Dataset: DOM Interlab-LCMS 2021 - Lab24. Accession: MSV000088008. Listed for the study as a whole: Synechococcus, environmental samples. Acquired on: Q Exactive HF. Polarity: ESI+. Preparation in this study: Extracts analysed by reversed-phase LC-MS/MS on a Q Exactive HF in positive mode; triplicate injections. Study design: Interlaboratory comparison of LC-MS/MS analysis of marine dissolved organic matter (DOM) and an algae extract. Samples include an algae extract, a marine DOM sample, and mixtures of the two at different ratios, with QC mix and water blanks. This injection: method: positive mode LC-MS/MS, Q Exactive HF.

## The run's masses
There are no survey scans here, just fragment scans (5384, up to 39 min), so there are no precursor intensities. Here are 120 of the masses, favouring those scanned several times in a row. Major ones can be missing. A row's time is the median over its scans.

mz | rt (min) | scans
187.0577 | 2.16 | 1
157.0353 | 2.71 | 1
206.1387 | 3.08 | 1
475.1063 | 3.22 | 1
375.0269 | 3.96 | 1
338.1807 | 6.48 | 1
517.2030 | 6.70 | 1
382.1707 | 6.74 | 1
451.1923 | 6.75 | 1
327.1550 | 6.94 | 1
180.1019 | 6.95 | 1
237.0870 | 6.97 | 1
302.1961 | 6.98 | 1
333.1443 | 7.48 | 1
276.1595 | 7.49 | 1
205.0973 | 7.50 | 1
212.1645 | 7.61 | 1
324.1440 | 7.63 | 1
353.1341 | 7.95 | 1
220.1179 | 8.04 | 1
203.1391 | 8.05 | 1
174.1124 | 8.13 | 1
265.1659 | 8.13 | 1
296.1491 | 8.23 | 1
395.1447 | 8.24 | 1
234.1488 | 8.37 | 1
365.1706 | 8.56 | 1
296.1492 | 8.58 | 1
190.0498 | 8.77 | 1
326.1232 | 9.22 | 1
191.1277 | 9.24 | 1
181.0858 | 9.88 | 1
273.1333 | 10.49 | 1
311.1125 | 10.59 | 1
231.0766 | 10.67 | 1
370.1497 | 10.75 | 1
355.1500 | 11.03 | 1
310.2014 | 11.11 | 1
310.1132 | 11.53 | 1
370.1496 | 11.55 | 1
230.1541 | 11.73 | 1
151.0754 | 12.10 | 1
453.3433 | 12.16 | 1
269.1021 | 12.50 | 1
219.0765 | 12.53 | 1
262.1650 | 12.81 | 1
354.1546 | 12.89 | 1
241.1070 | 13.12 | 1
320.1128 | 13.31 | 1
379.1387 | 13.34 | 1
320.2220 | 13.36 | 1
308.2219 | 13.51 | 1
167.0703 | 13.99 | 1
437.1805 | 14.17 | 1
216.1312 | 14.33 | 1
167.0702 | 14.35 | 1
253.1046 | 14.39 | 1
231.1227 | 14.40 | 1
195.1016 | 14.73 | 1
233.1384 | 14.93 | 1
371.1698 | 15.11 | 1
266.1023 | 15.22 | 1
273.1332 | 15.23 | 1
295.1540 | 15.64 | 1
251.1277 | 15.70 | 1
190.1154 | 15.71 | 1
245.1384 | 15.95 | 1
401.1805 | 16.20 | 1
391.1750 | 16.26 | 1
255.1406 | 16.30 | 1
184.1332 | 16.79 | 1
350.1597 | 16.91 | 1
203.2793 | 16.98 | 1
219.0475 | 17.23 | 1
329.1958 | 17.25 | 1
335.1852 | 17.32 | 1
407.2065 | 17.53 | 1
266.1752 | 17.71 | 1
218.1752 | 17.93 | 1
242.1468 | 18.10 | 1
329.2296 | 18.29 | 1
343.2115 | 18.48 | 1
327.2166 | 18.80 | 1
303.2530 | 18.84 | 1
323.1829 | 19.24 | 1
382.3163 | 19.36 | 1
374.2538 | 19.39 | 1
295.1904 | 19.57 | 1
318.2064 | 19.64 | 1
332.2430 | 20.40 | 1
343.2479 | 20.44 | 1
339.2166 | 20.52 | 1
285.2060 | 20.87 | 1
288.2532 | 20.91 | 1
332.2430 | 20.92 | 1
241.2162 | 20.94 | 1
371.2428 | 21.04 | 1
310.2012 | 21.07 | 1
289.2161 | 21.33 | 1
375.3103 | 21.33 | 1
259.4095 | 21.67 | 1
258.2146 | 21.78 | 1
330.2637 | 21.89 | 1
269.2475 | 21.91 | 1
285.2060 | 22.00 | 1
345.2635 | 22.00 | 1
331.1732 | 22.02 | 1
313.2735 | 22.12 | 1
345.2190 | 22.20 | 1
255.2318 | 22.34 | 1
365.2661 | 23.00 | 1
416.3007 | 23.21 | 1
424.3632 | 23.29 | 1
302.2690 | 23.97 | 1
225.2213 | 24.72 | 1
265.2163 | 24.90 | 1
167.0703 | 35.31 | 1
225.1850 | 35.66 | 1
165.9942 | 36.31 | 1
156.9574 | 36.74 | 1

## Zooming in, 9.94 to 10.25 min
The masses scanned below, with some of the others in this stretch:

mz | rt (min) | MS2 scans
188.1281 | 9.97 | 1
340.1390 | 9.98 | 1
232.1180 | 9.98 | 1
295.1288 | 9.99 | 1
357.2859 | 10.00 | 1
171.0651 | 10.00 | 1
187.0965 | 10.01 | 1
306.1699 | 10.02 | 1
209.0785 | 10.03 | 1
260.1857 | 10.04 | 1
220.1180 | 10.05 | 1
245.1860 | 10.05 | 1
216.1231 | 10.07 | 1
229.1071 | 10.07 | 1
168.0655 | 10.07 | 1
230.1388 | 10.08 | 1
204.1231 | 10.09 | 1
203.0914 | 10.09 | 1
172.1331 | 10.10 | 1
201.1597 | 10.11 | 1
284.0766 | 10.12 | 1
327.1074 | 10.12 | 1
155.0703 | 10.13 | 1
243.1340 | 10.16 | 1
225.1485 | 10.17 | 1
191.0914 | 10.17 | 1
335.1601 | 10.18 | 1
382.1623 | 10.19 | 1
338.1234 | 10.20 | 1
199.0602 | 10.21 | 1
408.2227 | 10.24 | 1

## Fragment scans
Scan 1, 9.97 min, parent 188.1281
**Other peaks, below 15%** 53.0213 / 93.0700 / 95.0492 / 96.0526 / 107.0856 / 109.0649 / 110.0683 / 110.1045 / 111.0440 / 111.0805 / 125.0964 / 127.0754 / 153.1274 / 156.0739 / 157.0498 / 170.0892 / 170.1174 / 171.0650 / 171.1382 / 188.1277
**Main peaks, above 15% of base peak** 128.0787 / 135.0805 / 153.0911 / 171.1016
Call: Ion C9H18NO3+, likely [M+NH4]+ of C9H14O3; structure open. Class: Lactones.
Chance of each structure for C9H14O3 [M+NH4]+:
- 5-(4-oxopentyl)oxolan-2-one, CC(=O)CCCC1CCC(=O)O1: 22%
- 6-(3-oxobutyl)oxan-2-one, CC(=O)CCC1CCCC(=O)O1: 4%
- other: 74%
Annotated peaks:
- 93.0700 = C7H9+
- 95.0492 = C6H7O+
- 107.0856 = C8H11+
- 111.0805 = C7H11O+ (C2H7NO2 lost)
- 125.0964 = C8H13O+ (CH5NO2 lost)
- 127.0754 = C7H11O2+ (C2H7NO lost)
- 135.0805 = C9H11O+ (2 H2O + NH3 lost)
- 153.0911 = C9H13O2+ (H2O + NH3 lost)
- 171.1016 = C9H15O3+ (NH3 lost)
- 188.1277 = C9H18NO3+ precursor

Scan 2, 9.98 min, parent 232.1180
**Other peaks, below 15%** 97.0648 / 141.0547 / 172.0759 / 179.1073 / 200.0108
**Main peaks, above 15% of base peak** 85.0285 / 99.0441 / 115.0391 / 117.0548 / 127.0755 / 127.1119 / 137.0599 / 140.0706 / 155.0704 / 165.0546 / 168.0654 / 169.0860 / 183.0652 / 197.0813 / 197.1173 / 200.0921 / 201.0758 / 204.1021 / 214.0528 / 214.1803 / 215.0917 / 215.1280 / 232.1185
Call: Composition C10H18NO5+; not identified further.
Annotated peaks:
- 85.0285 = C4H5O2+
- 97.0648 = C6H9O+
- 99.0441 = C5H7O2+
- 115.0391 = C5H7O3+
- 117.0548 = C5H9O3+
- 127.0755 = C7H11O2+
- 127.1119 = C8H15O+
- 137.0599 = C8H9O2+
- 141.0547 = C7H9O3+ (C3H9NO2 lost)
- 155.0704 = C8H11O3+ (C2H7NO2 lost)
- 165.0546 = C9H9O3+
- 168.0654 = C8H10NO3+
- 169.0860 = C9H13O3+ (CH5NO2 lost)
- 183.0652 = C9H11O4+
- 197.0813 = C10H13O4+ (H2O + NH3 lost)
- 200.0921 = C9H14NO4+ (CH4O lost)
- 201.0758 = C9H13O5+ (CH5N lost)
- 215.0917 = C10H15O5+ (NH3 lost)
- 232.1185 = C10H18NO5+ precursor

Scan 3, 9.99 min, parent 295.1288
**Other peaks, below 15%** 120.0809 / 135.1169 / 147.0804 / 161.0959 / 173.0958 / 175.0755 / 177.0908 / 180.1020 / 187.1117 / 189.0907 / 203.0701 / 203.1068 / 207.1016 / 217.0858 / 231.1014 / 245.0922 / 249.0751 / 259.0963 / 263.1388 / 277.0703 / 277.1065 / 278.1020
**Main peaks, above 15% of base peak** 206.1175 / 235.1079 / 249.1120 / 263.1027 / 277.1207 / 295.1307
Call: [M+H]+ of C14H18N2O5; probably Aspartame, COC(=O)C(Cc1ccccc1)NC(=O)C(N)CC(=O)O or a near isomer.
Annotated peaks:
- 120.0809 = C8H10N+
- 135.1169 = C10H15+
- 147.0804 = C10H11O+
- 161.0959 = C11H13O+
- 173.0958 = C12H13O+
- 175.0755 = C11H11O2+
- 177.0908 = C11H13O2+
- 180.1020 = C10H14NO2+
- 187.1117 = C13H15O+
- 189.0907 = C12H13O2+
- 203.0701 = C12H11O3+ (C2H8N2O2 lost)
- 203.1068 = C13H15O2+ (CH4N2O3 lost)
- 206.1175 = C12H16NO2+ (C2H3NO3 lost)
- 207.1016 = C12H15O3+ (C2H4N2O2 lost)
- 217.0858 = C13H13O3+ (CH6N2O2 lost)
- 235.1079 = C12H15N2O3+ (C2H4O2 lost)
- 245.0922 = C13H13N2O3+
- 249.0751 = C13H13O5+ (CH6N2 lost)
- 263.1027 = C13H15N2O4+ (CH4O lost)
- 278.1020 = C14H16NO5+ (NH3 lost)
- 295.1307 = C14H19N2O5+ precursor

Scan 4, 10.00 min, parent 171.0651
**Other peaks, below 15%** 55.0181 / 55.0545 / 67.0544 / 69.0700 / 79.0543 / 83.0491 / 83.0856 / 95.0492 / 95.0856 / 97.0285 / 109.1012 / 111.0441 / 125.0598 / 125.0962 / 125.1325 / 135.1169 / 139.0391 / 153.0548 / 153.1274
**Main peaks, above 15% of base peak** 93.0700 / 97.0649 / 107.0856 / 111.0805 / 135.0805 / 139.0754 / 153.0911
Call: Composition C8H11O4+; not identified further.
Annotated peaks:
- 69.0700 = C5H9+
- 79.0543 = C6H7+ (C2H4O4 lost)
- 83.0856 = C6H11+ (C2O4 lost)
- 93.0700 = C7H9+ (CH2O4 lost)
- 95.0492 = C6H7O+ (C2H4O3 lost)
- 97.0285 = C5H5O2+ (C3H6O2 lost)
- 97.0649 = C6H9O+ (C2H2O3 lost)
- 111.0441 = C6H7O2+ (C2H4O2 lost)
- 125.0598 = C7H9O2+ (CH2O2 lost)
- 139.0391 = C7H7O3+ (CH4O lost)

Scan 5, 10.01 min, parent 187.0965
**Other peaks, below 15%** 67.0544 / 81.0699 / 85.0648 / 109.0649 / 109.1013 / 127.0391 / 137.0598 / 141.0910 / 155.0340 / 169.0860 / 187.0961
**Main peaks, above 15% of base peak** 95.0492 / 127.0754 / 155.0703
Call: Composition C9H15O4+; not identified further.
Annotated peaks:
- 81.0699 = C6H9+
- 85.0648 = C5H9O+
- 95.0492 = C6H7O+ (C3H8O3 lost)
- 109.0649 = C7H9O+ (C2H6O3 lost)
- 109.1013 = C8H13+ (CH2O4 lost)
- 127.0754 = C7H11O2+ (C2H4O2 lost)
- 155.0703 = C8H11O3+ (CH4O lost)
- 169.0860 = C9H13O3+ (H2O lost)
- 187.0961 = C9H15O4+ precursor

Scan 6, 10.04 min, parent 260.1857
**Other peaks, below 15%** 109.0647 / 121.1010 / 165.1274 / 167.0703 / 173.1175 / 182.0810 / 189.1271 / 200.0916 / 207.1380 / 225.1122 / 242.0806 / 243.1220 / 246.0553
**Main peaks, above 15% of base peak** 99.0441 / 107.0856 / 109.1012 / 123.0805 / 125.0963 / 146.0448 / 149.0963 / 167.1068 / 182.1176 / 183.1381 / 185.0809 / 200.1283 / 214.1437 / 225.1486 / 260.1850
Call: Composition C13H26NO4+; not identified further.
Annotated peaks:
- 99.0441 = C5H7O2+
- 107.0856 = C8H11+
- 109.0647 = C7H9O+
- 109.1012 = C8H13+
- 121.1010 = C9H13+
- 123.0805 = C8H11O+
- 125.0963 = C8H13O+
- 149.0963 = C10H13O+
- 165.1274 = C11H17O+
- 167.1068 = C10H15O2+
- 173.1175 = C9H17O3+ (C4H9NO lost)
- 182.1176 = C10H16NO2+
- 183.1381 = C11H19O2+ (C2H7NO2 lost)
- 189.1271 = C13H17O+
- 200.1283 = C10H18NO3+ (C3H8O lost)
- 207.1380 = C13H19O2+ (2 H2O + NH3 lost)
- 214.1437 = C11H20NO3+ (C2H6O lost)
- 225.1486 = C13H21O3+ (H2O + NH3 lost)
- 260.1850 = C13H26NO4+ precursor

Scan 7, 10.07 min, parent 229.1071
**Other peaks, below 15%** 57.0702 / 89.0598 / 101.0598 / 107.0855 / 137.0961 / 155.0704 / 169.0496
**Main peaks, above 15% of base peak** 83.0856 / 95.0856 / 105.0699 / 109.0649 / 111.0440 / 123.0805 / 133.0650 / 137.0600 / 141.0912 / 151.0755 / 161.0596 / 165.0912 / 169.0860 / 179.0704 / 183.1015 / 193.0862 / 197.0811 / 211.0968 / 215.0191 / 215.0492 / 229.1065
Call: Ion C11H17O5+, likely [M+H]+ of C11H16O5; structure open.
Annotated peaks:
- 57.0702 = C4H9+
- 83.0856 = C6H11+
- 89.0598 = C4H9O2+
- 95.0856 = C7H11+
- 101.0598 = C5H9O2+
- 105.0699 = C8H9+
- 107.0855 = C8H11+
- 109.0649 = C7H9O+
- 111.0440 = C6H7O2+
- 123.0805 = C8H11O+
- 133.0650 = C9H9O+
- 137.0600 = C8H9O2+ (C3H8O3 lost)
- 137.0961 = C9H13O+ (C2H4O4 lost)
- 141.0912 = C8H13O2+ (C3H4O3 lost)
- 151.0755 = C9H11O2+ (C2H6O3 lost)
- 155.0704 = C8H11O3+ (C3H6O2 lost)
- 161.0596 = C10H9O2+
- 165.0912 = C10H13O2+ (CH2O2 + H2O lost)
- 169.0496 = C8H9O4+ (C3H8O lost)
- 169.0860 = C9H13O3+ (C2H4O2 lost)
- 179.0704 = C10H11O3+
- 183.1015 = C10H15O3+ (CH2O2 lost)
- 193.0862 = C11H13O3+ (2 H2O lost)
- 197.0811 = C10H13O4+ (CH4O lost)
- 211.0968 = C11H15O4+ (H2O lost)
- 229.1065 = C11H17O5+ precursor

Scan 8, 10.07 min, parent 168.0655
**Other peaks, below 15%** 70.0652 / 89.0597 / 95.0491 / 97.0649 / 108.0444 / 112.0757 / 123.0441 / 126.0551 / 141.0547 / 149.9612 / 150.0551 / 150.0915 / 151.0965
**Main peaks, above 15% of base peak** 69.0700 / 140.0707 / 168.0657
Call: Composition C8H10NO3+; not identified further.
Annotated peaks:
- 69.0700 = C5H9+ (C3HNO3 lost)
- 70.0652 = C4H8N+ (C4H2O3 lost)
- 97.0649 = C6H9O+ (C2HNO2 lost)
- 108.0444 = C6H6NO+ (C2H4O2 lost)
- 112.0757 = C6H10NO+ (C2O2 lost)
- 140.0707 = C7H10NO2+ (CO lost)
- 150.0551 = C8H8NO2+ (H2O lost)
- 168.0657 = C8H10NO3+ precursor

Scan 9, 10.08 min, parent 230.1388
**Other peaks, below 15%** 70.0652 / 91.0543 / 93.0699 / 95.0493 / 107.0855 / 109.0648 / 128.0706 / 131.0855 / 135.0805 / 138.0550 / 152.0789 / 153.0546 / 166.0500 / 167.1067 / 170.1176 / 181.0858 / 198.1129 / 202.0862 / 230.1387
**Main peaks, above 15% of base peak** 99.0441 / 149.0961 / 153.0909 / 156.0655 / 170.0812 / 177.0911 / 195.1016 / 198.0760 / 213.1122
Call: Composition C11H20NO4+; not identified further.
Annotated peaks:
- 91.0543 = C7H7+
- 93.0699 = C7H9+
- 95.0493 = C6H7O+
- 99.0441 = C5H7O2+
- 107.0855 = C8H11+
- 109.0648 = C7H9O+
- 131.0855 = C10H11+
- 135.0805 = C9H11O+
- 149.0961 = C10H13O+
- 153.0546 = C8H9O3+
- 153.0909 = C9H13O2+ (C2H7NO2 lost)
- 156.0655 = C7H10NO3+ (C4H10O lost)
- 167.1067 = C10H15O2+ (CH5NO2 lost)
- 170.0812 = C8H12NO3+ (C3H8O lost)
- 170.1176 = C9H16NO2+ (C2H4O2 lost)
- 177.0911 = C11H13O2+ (2 H2O + NH3 lost)
- 181.0858 = C10H13O3+
- 195.1016 = C11H15O3+ (H2O + NH3 lost)
- 198.1129 = C10H16NO3+ (CH4O lost)
- 213.1122 = C11H17O4+ (NH3 lost)
- 230.1387 = C11H20NO4+ precursor

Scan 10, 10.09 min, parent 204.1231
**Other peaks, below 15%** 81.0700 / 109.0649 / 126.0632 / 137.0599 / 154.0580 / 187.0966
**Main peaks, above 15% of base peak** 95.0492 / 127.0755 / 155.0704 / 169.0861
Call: Composition C9H18NO4+; not identified further.
Annotated peaks:
- 95.0492 = C6H7O+
- 109.0649 = C7H9O+
- 127.0755 = C7H11O2+ (C2H7NO2 lost)
- 137.0599 = C8H9O2+
- 155.0704 = C8H11O3+
- 169.0861 = C9H13O3+ (H2O + NH3 lost)
- 187.0966 = C9H15O4+ (NH3 lost)

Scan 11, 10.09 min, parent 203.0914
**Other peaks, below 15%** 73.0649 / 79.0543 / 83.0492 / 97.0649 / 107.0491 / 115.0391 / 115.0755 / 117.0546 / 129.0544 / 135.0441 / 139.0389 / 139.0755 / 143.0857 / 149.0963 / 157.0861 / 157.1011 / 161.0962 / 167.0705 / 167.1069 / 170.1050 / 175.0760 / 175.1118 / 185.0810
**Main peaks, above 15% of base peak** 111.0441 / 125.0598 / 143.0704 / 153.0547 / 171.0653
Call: Composition C9H15O5+; not identified further.
Annotated peaks:
- 73.0649 = C4H9O+
- 97.0649 = C6H9O+
- 111.0441 = C6H7O2+ (C3H8O3 lost)
- 117.0546 = C5H9O3+ (C4H6O2 lost)
- 125.0598 = C7H9O2+ (C2H6O3 lost)
- 135.0441 = C8H7O2+
- 139.0755 = C8H11O2+ (CH2O2 + H2O lost)
- 143.0704 = C7H11O3+ (C2H4O2 lost)
- 153.0547 = C8H9O3+
- 157.0861 = C8H13O3+ (CH2O2 lost)
- 167.0705 = C9H11O3+ (2 H2O lost)
- 171.0653 = C8H11O4+ (CH4O lost)
- 185.0810 = C9H13O4+ (H2O lost)

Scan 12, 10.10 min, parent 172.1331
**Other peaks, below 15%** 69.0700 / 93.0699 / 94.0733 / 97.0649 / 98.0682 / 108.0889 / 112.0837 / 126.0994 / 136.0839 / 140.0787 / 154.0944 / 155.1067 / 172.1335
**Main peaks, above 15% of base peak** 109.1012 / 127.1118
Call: Composition C9H18NO2+; not identified further.
Annotated peaks:
- 109.1012 = C8H13+ (CH5NO2 lost)
- 127.1118 = C8H15O+ (CH3NO lost)
- 172.1335 = C9H18NO2+ precursor

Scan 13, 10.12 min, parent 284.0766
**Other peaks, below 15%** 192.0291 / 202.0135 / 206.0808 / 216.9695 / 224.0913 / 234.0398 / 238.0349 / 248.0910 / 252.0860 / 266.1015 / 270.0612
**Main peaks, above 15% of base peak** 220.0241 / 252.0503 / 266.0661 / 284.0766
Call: Composition C12H14NO7+; not identified further.
Annotated peaks:
- 192.0291 = C9H6NO4+ (C3H8O3 lost)
- 220.0241 = C10H6NO5+
- 238.0349 = C10H8NO6+ (C2H6O lost)
- 252.0503 = C11H10NO6+ (CH4O lost)
- 266.0661 = C12H12NO6+ (H2O lost)
- 284.0766 = C12H14NO7+ precursor

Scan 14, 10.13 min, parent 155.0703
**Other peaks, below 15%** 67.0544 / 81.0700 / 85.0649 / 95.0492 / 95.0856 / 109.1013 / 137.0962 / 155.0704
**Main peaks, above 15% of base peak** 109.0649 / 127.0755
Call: Composition C8H11O3+; not identified further.
Annotated peaks:
- 81.0700 = C6H9+ (C2H2O3 lost)
- 85.0649 = C5H9O+ (C3H2O2 lost)
- 109.0649 = C7H9O+ (CH2O2 lost)
- 127.0755 = C7H11O2+ (CO lost)
- 155.0704 = C8H11O3+ precursor

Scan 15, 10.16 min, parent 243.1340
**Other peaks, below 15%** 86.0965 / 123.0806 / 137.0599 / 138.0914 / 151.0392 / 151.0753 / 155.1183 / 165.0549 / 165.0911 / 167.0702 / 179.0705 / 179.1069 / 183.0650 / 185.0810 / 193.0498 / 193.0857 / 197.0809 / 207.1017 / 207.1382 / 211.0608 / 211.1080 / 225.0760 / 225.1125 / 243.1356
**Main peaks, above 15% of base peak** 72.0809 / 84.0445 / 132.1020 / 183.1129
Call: Ion C11H19N2O4+, likely [M+H]+ of C11H18N2O4; structure open.
Annotated peaks:
- 72.0809 = C4H10N+
- 84.0445 = C4H6NO+
- 86.0965 = C5H12N+
- 123.0806 = C8H11O+
- 132.1020 = C6H14NO2+
- 138.0914 = C8H12NO+
- 151.0753 = C9H11O2+ (C2H8N2O2 lost)
- 165.0549 = C9H9O3+
- 165.0911 = C10H13O2+ (CH6N2O2 lost)
- 167.0702 = C9H11O3+ (C2H8N2O lost)
- 183.0650 = C9H11O4+ (C2H8N2 lost)
- 183.1129 = C9H15N2O2+ (C2H4O2 lost)
- 185.0810 = C9H13O4+ (C2H6N2 lost)
- 197.0809 = C10H13O4+ (CH6N2 lost)
- 211.1080 = C10H15N2O3+ (CH4O lost)
- 243.1356 = C11H19N2O4+ precursor

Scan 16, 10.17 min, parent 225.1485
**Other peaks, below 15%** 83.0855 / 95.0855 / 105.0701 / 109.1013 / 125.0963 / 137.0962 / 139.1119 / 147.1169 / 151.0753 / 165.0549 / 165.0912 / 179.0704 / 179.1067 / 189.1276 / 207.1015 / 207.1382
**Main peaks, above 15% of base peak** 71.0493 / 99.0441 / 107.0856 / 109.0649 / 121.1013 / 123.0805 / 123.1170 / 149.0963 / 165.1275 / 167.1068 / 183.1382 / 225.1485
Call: Composition C13H21O3+; not identified further.
Annotated peaks:
- 71.0493 = C4H7O+
- 83.0855 = C6H11+
- 95.0855 = C7H11+
- 99.0441 = C5H7O2+
- 105.0701 = C8H9+
- 107.0856 = C8H11+
- 109.0649 = C7H9O+
- 109.1013 = C8H13+
- 121.1013 = C9H13+
- 123.0805 = C8H11O+
- 123.1170 = C9H15+
- 125.0963 = C8H13O+
- 137.0962 = C9H13O+ (C4H8O2 lost)
- 139.1119 = C9H15O+ (C4H6O2 lost)
- 147.1169 = C11H15+ (C2H6O3 lost)
- 149.0963 = C10H13O+ (C3H8O2 lost)
- 151.0753 = C9H11O2+ (C4H10O lost)
- 165.0912 = C10H13O2+ (C3H8O lost)
- 165.1275 = C11H17O+ (C2H4O2 lost)
- 167.1068 = C10H15O2+ (C3H6O lost)
- 179.1067 = C11H15O2+ (C2H6O lost)
- 183.1382 = C11H19O2+ (C2H2O lost)
- 189.1276 = C13H17O+ (2 H2O lost)
- 207.1382 = C13H19O2+ (H2O lost)
- 225.1485 = C13H21O3+ precursor

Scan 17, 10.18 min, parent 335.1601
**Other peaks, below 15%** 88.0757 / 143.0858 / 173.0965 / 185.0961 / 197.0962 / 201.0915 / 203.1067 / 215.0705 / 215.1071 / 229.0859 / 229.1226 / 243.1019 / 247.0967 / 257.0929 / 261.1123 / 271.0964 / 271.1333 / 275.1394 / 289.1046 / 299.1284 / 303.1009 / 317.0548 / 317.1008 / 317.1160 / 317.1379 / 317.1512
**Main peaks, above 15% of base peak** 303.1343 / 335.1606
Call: Ion formula probably C17H23N2O5+. The call may need more than this one scan.
Annotated peaks:
- 88.0757 = C4H10NO+
- 143.0858 = C11H11+
- 173.0965 = C12H13O+
- 185.0961 = C13H13O+
- 197.0962 = C14H13O+
- 201.0915 = C13H13O2+
- 203.1067 = C13H15O2+
- 215.0705 = C13H11O3+
- 215.1071 = C14H15O2+
- 229.0859 = C14H13O3+
- 229.1226 = C15H17O2+
- 243.1019 = C15H15O3+ (C2H8N2O2 lost)
- 247.0967 = C14H15O4+ (C3H8N2O lost)
- 257.0929 = C14H13N2O3+
- 261.1123 = C15H17O4+ (C2H6N2O lost)
- 271.0964 = C16H15O4+
- 275.1394 = C15H19N2O3+ (C2H4O2 lost)
- 303.1343 = C16H19N2O4+ (CH4O lost)
- 335.1606 = C17H23N2O5+ precursor

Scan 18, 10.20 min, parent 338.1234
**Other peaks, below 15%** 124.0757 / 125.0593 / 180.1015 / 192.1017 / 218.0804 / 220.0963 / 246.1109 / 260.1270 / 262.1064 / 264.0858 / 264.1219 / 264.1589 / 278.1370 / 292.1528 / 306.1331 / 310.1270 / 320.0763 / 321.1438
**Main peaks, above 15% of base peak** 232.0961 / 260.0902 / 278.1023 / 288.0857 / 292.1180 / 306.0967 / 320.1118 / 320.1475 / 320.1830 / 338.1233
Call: Composition C16H20NO7+; not identified further.

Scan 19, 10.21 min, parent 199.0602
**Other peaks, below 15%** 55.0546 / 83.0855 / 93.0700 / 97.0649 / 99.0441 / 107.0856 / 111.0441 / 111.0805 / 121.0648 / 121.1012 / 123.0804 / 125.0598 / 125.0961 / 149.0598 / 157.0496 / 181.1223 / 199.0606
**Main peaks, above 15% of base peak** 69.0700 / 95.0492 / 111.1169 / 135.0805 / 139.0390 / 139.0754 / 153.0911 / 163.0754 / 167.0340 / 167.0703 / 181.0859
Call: Composition C9H11O5+; not identified further.
Annotated peaks:
- 55.0546 = C4H7+
- 69.0700 = C5H9+
- 83.0855 = C6H11+
- 93.0700 = C7H9+
- 95.0492 = C6H7O+
- 97.0649 = C6H9O+
- 99.0441 = C5H7O2+
- 111.0441 = C6H7O2+ (C3H4O3 lost)
- 111.0805 = C7H11O+ (C2O4 lost)
- 121.0648 = C8H9O+ (CH2O4 lost)
- 125.0598 = C7H9O2+ (C2H2O3 lost)
- 139.0390 = C7H7O3+ (C2H4O2 lost)
- 157.0496 = C7H9O4+ (C2H2O lost)
- 167.0340 = C8H7O4+ (CH4O lost)
- 199.0606 = C9H11O5+ precursor

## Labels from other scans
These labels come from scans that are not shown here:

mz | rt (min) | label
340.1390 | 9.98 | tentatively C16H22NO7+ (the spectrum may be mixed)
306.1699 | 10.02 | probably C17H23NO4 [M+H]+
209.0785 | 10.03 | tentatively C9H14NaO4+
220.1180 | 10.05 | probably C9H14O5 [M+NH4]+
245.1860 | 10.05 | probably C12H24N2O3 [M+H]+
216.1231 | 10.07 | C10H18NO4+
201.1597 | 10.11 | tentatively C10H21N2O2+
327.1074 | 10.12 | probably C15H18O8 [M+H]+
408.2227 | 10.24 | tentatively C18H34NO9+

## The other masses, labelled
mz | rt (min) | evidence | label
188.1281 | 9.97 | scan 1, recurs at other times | probably C9H14O3 [M+NH4]+ (perhaps background, or a peak's tail)
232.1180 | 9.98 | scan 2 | C10H18NO5+
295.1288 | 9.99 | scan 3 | likely Aspartame or an isomer, C14H18N2O5 [M+H]+
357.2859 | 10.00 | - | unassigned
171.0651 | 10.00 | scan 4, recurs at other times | C8H11O4+ (perhaps background, or a peak's tail)
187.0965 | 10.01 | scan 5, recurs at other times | C9H15O4+ (perhaps background, or a peak's tail)
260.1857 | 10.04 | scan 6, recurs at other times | C13H26NO4+ (perhaps background, or a peak's tail)
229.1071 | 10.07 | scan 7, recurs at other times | probably C11H16O5 [M+H]+ (perhaps background, or a peak's tail)
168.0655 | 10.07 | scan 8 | C8H10NO3+
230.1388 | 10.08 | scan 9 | C11H20NO4+
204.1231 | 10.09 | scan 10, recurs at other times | C9H18NO4+ (perhaps background, or a peak's tail)
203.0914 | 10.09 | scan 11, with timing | probably [M+H]+ of the molecule that gives 220.1180 (C9H14O5)
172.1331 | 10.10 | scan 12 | C9H18NO2+
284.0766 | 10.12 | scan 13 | C12H14NO7+
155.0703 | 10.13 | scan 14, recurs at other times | C8H11O3+ (perhaps background, or a peak's tail)
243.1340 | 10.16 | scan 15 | probably C11H18N2O4 [M+H]+
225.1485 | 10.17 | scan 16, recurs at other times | C13H21O3+ (perhaps background, or a peak's tail)
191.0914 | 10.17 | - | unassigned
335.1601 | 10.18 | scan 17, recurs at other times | tentatively C17H23N2O5+ (perhaps background, or a peak's tail)
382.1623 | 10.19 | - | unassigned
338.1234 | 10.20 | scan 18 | probably C16H20NO7+
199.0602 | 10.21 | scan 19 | C9H11O5+

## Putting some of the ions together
- At 10.05 min, 2 masses probably come from one molecule, C9H14O5: 220.1180 [M+NH4]+ and 203.0914 [M+H]+.